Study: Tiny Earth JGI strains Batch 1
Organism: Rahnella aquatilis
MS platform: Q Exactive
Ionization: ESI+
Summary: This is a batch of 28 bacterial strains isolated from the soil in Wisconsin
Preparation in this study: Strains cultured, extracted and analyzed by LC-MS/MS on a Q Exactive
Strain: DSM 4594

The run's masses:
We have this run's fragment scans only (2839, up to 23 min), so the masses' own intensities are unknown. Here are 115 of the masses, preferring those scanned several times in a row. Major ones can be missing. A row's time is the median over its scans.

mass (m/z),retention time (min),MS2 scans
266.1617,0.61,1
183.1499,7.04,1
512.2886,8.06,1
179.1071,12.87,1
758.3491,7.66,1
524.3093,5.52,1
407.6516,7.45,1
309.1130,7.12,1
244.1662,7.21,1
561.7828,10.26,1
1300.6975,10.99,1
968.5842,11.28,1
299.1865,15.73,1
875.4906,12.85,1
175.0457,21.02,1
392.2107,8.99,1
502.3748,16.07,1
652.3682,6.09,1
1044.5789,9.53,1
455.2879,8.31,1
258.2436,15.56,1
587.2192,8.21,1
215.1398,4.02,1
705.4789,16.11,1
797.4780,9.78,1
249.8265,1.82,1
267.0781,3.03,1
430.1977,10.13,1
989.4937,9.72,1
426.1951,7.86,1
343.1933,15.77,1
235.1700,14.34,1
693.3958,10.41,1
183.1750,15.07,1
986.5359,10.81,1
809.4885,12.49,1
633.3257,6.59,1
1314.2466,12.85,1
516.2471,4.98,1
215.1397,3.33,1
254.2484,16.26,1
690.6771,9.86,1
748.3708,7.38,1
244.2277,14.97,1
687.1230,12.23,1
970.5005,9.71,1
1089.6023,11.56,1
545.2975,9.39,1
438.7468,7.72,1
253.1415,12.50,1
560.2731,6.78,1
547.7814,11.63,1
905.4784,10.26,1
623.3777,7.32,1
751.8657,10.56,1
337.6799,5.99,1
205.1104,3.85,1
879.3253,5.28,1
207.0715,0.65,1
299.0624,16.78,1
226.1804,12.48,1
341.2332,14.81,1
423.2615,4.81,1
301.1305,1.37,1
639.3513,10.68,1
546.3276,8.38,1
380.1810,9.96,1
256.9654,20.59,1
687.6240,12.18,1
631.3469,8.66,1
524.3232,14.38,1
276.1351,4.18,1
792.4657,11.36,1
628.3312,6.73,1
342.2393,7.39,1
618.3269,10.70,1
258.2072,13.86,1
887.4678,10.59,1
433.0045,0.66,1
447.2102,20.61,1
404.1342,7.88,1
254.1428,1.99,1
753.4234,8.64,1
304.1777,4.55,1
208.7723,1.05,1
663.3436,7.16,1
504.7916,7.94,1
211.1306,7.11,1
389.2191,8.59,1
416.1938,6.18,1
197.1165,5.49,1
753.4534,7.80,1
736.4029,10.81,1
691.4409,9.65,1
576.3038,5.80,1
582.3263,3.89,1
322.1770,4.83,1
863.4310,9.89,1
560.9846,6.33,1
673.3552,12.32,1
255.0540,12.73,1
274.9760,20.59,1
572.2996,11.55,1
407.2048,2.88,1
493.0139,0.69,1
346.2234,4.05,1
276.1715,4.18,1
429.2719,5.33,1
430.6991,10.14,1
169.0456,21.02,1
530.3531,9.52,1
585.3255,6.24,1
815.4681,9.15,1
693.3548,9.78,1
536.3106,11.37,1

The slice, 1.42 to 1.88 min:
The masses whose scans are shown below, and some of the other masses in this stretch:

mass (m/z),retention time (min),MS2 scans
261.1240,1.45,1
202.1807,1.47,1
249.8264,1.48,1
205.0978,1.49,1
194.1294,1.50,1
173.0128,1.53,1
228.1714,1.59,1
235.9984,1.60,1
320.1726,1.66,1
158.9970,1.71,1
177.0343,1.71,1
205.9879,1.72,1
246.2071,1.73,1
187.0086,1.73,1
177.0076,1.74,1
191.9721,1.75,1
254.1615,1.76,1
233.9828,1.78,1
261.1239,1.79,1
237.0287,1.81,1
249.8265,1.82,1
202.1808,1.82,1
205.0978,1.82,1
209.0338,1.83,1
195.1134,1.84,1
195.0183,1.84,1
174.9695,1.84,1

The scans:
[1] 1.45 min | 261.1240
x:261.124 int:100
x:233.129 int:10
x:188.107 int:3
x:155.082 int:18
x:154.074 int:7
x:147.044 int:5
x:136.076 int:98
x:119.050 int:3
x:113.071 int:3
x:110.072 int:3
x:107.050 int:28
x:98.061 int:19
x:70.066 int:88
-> Neutral formula C14H16N2O3 ([M+H]+); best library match cyclo(tyrosyl-prolyl), SMILES O=C1C(Cc2ccc(O)cc2)N=C(O)C2CCCN12. Belongs to Organic acids and derivatives > Carboxylic acids and derivatives.
Assigned peaks:
  261.124 precursor
  233.129 C13H17N2O2+ (CO lost)
  188.107 C12H14NO+ (C2H3NO2 lost)
  155.082 C7H11N2O2+ (*C1N=C(O)C2CCCN2C1=O)
  147.044 C9H7O2+
  136.076 C8H10NO+ tyrosine immonium
  119.050 C8H7O+
  113.071 C5H9N2O+
  107.050 C7H7O+ hydroxybenzyl
  98.061 C5H8NO+
  70.066 C4H8N+ pyrrolinium (proline/pyrrolidine immonium)

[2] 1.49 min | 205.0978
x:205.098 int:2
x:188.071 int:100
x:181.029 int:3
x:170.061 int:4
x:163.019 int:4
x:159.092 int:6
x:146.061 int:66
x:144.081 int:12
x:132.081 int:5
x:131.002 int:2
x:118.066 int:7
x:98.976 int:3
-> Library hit: Tryptophan; C11H12N2O2; [M+H]+; NC(Cc1c[nH]c2ccccc12)C(=O)O. The isomer O=C(O)CNCc1c[nH]c2ccccc12 fits about as well. (Organoheterocyclic compounds > Indoles and derivatives).
Assigned peaks:
  205.098 precursor
  188.071 C11H10NO2+ (NH3 lost)
  170.061 C11H8NO+ (H2O + NH3 lost)
  159.092 C10H11N2+ (CH2O2 lost)
  146.061 C9H8NO+ (C2H5NO lost)
  144.081 C10H10N+ (CH3NO2 lost)
  132.081 C9H10N+ (C2H3NO2 lost)
  118.066 C8H8N+ (C3H5NO2 lost)

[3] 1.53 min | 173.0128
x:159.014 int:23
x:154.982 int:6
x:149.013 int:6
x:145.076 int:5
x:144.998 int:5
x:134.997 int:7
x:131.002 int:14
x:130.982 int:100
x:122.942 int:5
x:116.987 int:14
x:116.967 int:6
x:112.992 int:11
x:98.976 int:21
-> Precursor loses C2H2O to 131.002, C2H4O2 to 112.992. Formula: undetermined. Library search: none.

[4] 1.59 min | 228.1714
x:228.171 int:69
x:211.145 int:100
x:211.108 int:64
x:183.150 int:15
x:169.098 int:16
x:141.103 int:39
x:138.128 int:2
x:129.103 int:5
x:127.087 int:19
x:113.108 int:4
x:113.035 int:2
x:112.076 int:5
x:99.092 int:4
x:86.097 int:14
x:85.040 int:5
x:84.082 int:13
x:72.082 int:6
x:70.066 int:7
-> Composition C11H22N3O2+; not identified further. Confidence 0.94.
Assigned peaks:
  228.171 precursor
  211.145 C11H19N2O2+ (NH3 lost)
  183.150 C10H19N2O+ (CH3NO lost)
  169.098 C8H13N2O2+ (C3H9N lost)
  141.103 C7H13N2O+ (C4H9NO lost)
  129.103 C6H13N2O+ (C5H9NO lost)
  127.087 C6H11N2O+
  112.076 C6H10NO+
  86.097 C5H12N+
  85.040 C3H5N2O+
  84.082 C5H10N+
  72.082 C4H10N+
  70.066 C4H8N+

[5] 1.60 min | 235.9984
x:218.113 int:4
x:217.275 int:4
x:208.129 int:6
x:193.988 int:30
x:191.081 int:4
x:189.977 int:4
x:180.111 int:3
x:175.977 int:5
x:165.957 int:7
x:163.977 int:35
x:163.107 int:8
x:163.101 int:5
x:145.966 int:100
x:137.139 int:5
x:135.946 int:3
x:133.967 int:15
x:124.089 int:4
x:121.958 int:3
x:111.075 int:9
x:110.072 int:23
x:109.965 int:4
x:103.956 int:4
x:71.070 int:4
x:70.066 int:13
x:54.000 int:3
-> Precursor loses C2H2O to 193.988. Formula: undetermined. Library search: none.

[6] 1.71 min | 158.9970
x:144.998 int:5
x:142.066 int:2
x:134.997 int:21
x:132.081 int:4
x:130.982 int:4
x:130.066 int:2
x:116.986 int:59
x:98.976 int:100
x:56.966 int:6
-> Reads as inorganic or metal-containing ion. Confidence 0.80.

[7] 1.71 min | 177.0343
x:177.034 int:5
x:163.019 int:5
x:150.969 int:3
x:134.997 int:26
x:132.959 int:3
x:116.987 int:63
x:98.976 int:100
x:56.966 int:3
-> Reads as calcium adduct ion (CaC7H9N2O+). Confidence 0.73.

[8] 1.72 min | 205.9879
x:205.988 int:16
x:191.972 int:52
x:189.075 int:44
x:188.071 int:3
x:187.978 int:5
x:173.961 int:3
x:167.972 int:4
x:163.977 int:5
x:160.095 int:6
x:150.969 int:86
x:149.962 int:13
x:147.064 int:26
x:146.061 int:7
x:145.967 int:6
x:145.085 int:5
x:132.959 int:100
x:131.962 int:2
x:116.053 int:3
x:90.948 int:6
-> Reads as iron adduct ion (FeC5H10O5+). Confidence 0.94.

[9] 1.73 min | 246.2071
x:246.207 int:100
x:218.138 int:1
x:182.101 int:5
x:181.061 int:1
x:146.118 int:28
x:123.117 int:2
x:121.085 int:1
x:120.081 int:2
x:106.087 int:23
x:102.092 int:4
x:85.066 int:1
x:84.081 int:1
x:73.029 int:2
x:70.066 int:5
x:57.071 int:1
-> C13H28NO3+; most likely C13H27NO3 as [M+H]+. No structure assigned. Confidence 0.96.
Ranked candidates for C13H27NO3 [M+H]+:
  CC1(C)CC(O)CC(C)(C)N1CCOCCO (in silico) (17%)
  CC(C)(O)CON1C(C)(C)CC(O)CC1(C)C (9%)
  something else (74%)
Assigned peaks:
  246.207 precursor
  146.118 C7H16NO2+
  123.117 C9H15+
  120.081 C8H10N+
  106.087 C4H12NO2+
  102.092 C5H12NO+
  85.066 C5H9O+
  84.081 C5H10N+
  73.029 C3H5O2+
  70.066 C4H8N+

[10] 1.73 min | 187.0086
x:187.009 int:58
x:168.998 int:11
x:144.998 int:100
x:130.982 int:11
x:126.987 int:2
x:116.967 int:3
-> Reads as inorganic or metal-containing ion. A better scan would help confirm this. Confidence 0.78.

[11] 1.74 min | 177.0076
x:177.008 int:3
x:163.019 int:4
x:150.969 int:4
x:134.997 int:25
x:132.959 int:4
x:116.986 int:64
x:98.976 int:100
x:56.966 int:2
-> Reads as calcium adduct ion (CaC4H9O5+). Confidence 0.91.

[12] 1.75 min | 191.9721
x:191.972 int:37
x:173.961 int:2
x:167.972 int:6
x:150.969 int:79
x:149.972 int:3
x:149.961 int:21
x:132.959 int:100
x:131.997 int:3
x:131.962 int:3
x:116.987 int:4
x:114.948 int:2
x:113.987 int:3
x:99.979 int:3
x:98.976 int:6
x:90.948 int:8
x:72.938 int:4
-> Reads as inorganic or metal-containing ion. Confidence 0.80.

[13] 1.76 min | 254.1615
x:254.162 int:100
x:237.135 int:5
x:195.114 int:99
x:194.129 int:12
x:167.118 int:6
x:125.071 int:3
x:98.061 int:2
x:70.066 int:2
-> [M+H]+ of C11H19N5O2; a weak lead is Verpacamide A, NC(N)=NCCCC1NC(=O)C2CCCN2C1=O or something close to it. Confidence 0.60. Class: Carboxylic acids and derivatives.
Assigned peaks:
  254.162 precursor
  237.135 C11H17N4O2+ (NH3 lost)
  195.114 C10H15N2O2+ (CH5N3 lost)
  194.129 C10H16N3O+ (CH4N2O lost)
  167.118 C9H15N2O+ (C2H5N3O lost)

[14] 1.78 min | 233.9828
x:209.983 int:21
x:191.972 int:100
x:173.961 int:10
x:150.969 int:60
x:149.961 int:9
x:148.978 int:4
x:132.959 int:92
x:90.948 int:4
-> Reads as inorganic or metal-containing ion. Confidence 0.80.

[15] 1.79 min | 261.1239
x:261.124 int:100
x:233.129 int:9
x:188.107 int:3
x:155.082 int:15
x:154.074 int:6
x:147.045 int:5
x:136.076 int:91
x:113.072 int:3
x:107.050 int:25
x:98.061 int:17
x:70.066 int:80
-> Level 2: cyclo(tyrosyl-prolyl) | C14H16N2O3 | [M+H]+ | O=C1C(Cc2ccc(O)cc2)N=C(O)C2CCCN12. Compound class: Organic acids and derivatives > Carboxylic acids and derivatives.
Assigned peaks:
  261.124 precursor
  233.129 C13H17N2O2+ (CO lost)
  188.107 C12H14NO+ (C2H3NO2 lost)
  155.082 C7H11N2O2+ (*C1N=C(O)C2CCCN2C1=O)
  147.045 C9H7O2+
  136.076 C8H10NO+ tyrosine immonium
  113.072 C5H9N2O+
  107.050 C7H7O+ hydroxybenzyl
  98.061 C5H8NO+
  70.066 C4H8N+ pyrrolinium (proline/pyrrolidine immonium)

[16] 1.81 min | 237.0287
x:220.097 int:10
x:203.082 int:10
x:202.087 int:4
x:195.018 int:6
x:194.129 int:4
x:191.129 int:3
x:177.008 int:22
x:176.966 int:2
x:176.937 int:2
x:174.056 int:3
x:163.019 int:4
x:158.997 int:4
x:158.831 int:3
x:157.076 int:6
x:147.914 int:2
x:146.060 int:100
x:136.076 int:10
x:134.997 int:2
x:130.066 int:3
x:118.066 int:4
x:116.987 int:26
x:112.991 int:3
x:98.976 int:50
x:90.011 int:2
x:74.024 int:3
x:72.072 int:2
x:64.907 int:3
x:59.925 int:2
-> Reads as calcium adduct ion (CaC7H12NO4Na+). A better scan would help confirm this. Confidence 0.75.

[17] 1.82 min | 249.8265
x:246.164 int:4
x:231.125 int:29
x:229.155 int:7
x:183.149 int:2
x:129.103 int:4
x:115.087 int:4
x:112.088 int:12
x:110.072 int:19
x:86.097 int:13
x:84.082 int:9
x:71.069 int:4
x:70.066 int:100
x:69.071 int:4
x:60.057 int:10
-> Formula: undetermined. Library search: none.

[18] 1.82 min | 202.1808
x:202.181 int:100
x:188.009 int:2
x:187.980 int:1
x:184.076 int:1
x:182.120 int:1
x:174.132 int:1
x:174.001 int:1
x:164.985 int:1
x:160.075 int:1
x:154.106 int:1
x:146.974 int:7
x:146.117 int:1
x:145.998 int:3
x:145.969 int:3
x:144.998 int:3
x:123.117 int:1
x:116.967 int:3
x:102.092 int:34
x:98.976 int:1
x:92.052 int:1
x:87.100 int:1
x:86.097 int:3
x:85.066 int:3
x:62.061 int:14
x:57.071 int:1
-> [M+H]+ of C11H23NO2; a weak lead is 4-Hydroxy-1-(2-hydroxyethyl)-2,2,6,6-tetramethylpiperidine, CC1(C)CC(O)CC(C)(C)N1CCO or something close to it. A better scan would help confirm this. Confidence 0.55.
Ranked candidates for C11H23NO2 [M+H]+:
  4-Hydroxy-1-(2-hydroxyethyl)-2,2,6,6-tetramethylpiperidine, CC1(C)CC(O)CC(C)(C)N1CCO (44%)
  1-(2-hydroxyethyl)-2,2,5,5-tetramethylpiperidin-4-ol, CC1(C)CN(CCO)C(C)(C)CC1O (9%)
  1-hydroxy-2,2,6-trimethyl-6-propylpiperidin-4-ol, CCCC1(C)CC(O)CC(C)(C)N1O (5%)
  1-(2-hydroxyethyl)-2,2,5,6-tetramethylpiperidin-4-ol, CC1C(O)CC(C)(C)N(CCO)C1C (3%)
  something else (39%)
Assigned peaks:
  202.181 precursor
  123.117 C9H15+
  102.092 C5H12NO+
  86.097 C5H12N+
  85.066 C5H9O+
  62.061 C2H8NO+

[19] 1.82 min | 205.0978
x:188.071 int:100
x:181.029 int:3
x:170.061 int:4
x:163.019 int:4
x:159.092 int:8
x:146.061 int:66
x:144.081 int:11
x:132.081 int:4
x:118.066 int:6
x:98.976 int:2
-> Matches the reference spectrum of Tryptophan. Formula C11H12N2O2, ion [M+H]+, structure NC(Cc1c[nH]c2ccccc12)C(=O)O. The spectrum does not separate it from O=C(O)CNCc1c[nH]c2ccccc12. Compound class: Organoheterocyclic compounds / Indoles and derivatives.
Assigned peaks:
  188.071 C11H10NO2+ (NH3 lost)
  170.061 C11H8NO+ (H2O + NH3 lost)
  159.092 C10H11N2+ (CH2O2 lost)
  146.061 C9H8NO+ (C2H5NO lost)
  144.081 C10H10N+ (CH3NO2 lost)
  132.081 C9H10N+ (C2H3NO2 lost)
  118.066 C8H8N+ (C3H5NO2 lost)

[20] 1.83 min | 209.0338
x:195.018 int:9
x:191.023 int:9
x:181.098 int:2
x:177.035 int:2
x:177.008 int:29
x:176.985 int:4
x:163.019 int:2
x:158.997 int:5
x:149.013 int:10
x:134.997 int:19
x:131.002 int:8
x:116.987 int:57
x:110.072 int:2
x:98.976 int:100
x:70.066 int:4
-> Reads as calcium adduct ion (CaC5H13O6+). Confidence 0.86.

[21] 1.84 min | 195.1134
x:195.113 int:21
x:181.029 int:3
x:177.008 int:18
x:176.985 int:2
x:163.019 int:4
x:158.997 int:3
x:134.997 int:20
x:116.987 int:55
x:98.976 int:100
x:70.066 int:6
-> Tentative composition C10H15N2O2+. Much of the strong signal is not assigned to this ion.

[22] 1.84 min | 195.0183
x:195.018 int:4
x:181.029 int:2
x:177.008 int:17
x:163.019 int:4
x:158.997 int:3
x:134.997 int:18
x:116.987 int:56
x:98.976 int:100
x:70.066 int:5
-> Reads as calcium adduct ion (CaC4H11O6+). Confidence 0.76.

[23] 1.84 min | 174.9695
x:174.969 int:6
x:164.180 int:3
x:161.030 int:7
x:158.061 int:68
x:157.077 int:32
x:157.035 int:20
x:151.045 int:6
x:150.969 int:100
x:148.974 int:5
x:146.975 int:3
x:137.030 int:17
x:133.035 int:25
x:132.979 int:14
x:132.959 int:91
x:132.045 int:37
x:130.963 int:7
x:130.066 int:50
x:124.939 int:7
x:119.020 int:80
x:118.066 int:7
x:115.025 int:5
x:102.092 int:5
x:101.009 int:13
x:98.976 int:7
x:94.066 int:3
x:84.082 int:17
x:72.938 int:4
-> Reads as inorganic or metal-containing ion. A better scan would help confirm this. Confidence 0.78.

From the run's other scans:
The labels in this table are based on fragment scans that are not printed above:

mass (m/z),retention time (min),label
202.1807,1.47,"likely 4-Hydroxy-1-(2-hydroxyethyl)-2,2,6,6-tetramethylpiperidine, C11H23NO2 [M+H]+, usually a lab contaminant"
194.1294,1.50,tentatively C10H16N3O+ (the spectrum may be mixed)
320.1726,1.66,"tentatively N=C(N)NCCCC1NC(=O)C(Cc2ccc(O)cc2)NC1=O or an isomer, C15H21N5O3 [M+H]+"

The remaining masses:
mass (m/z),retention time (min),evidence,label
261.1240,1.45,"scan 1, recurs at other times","putatively cyclo(tyrosyl-prolyl), C14H16N2O3 [M+H]+ (perhaps background, or a peak's tail)"
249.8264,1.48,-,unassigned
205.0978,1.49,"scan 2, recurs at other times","putatively Tryptophan or an isomer, C11H12N2O2 [M+H]+ (perhaps background, or a peak's tail)"
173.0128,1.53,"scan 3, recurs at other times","unassigned (perhaps background, or a peak's tail)"
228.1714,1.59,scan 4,C11H22N3O2+
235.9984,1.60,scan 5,unassigned
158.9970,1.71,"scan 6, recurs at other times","probably an inorganic or metal-containing ion (perhaps background, or a peak's tail)"
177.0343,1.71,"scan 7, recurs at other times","probably a calcium adduct ion (perhaps background, or a peak's tail)"
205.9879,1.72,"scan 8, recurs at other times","probably an iron adduct ion (perhaps background, or a peak's tail)"
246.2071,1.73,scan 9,probably C13H27NO3 [M+H]+
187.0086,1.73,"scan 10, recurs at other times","probably an inorganic or metal-containing ion (perhaps background, or a peak's tail)"
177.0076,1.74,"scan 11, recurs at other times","probably a calcium adduct ion (perhaps background, or a peak's tail)"
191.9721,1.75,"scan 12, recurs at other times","probably an inorganic or metal-containing ion (perhaps background, or a peak's tail)"
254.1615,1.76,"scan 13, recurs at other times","tentatively Verpacamide A or an isomer, C11H19N5O2 [M+H]+ (perhaps background, or a peak's tail)"
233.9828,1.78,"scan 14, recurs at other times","probably an inorganic or metal-containing ion (perhaps background, or a peak's tail)"
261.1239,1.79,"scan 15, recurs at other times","putatively cyclo(tyrosyl-prolyl), C14H16N2O3 [M+H]+ (perhaps background, or a peak's tail)"
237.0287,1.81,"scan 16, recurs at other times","probably a calcium adduct ion (perhaps background, or a peak's tail)"
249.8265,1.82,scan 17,unassigned
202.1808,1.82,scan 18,"tentatively 4-Hydroxy-1-(2-hydroxyethyl)-2,2,6,6-tetramethylpiperidine or an isomer, C11H23NO2 [M+H]+, usually a lab contaminant"
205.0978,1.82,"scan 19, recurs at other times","putatively Tryptophan or an isomer, C11H12N2O2 [M+H]+ (perhaps background, or a peak's tail)"
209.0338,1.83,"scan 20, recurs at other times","probably a calcium adduct ion (perhaps background, or a peak's tail)"
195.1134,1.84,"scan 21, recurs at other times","tentatively C10H15N2O2+ (the spectrum may be mixed) (perhaps background, or a peak's tail)"
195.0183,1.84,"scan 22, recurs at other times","probably a calcium adduct ion (perhaps background, or a peak's tail)"
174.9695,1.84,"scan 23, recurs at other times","probably an inorganic or metal-containing ion (perhaps background, or a peak's tail)"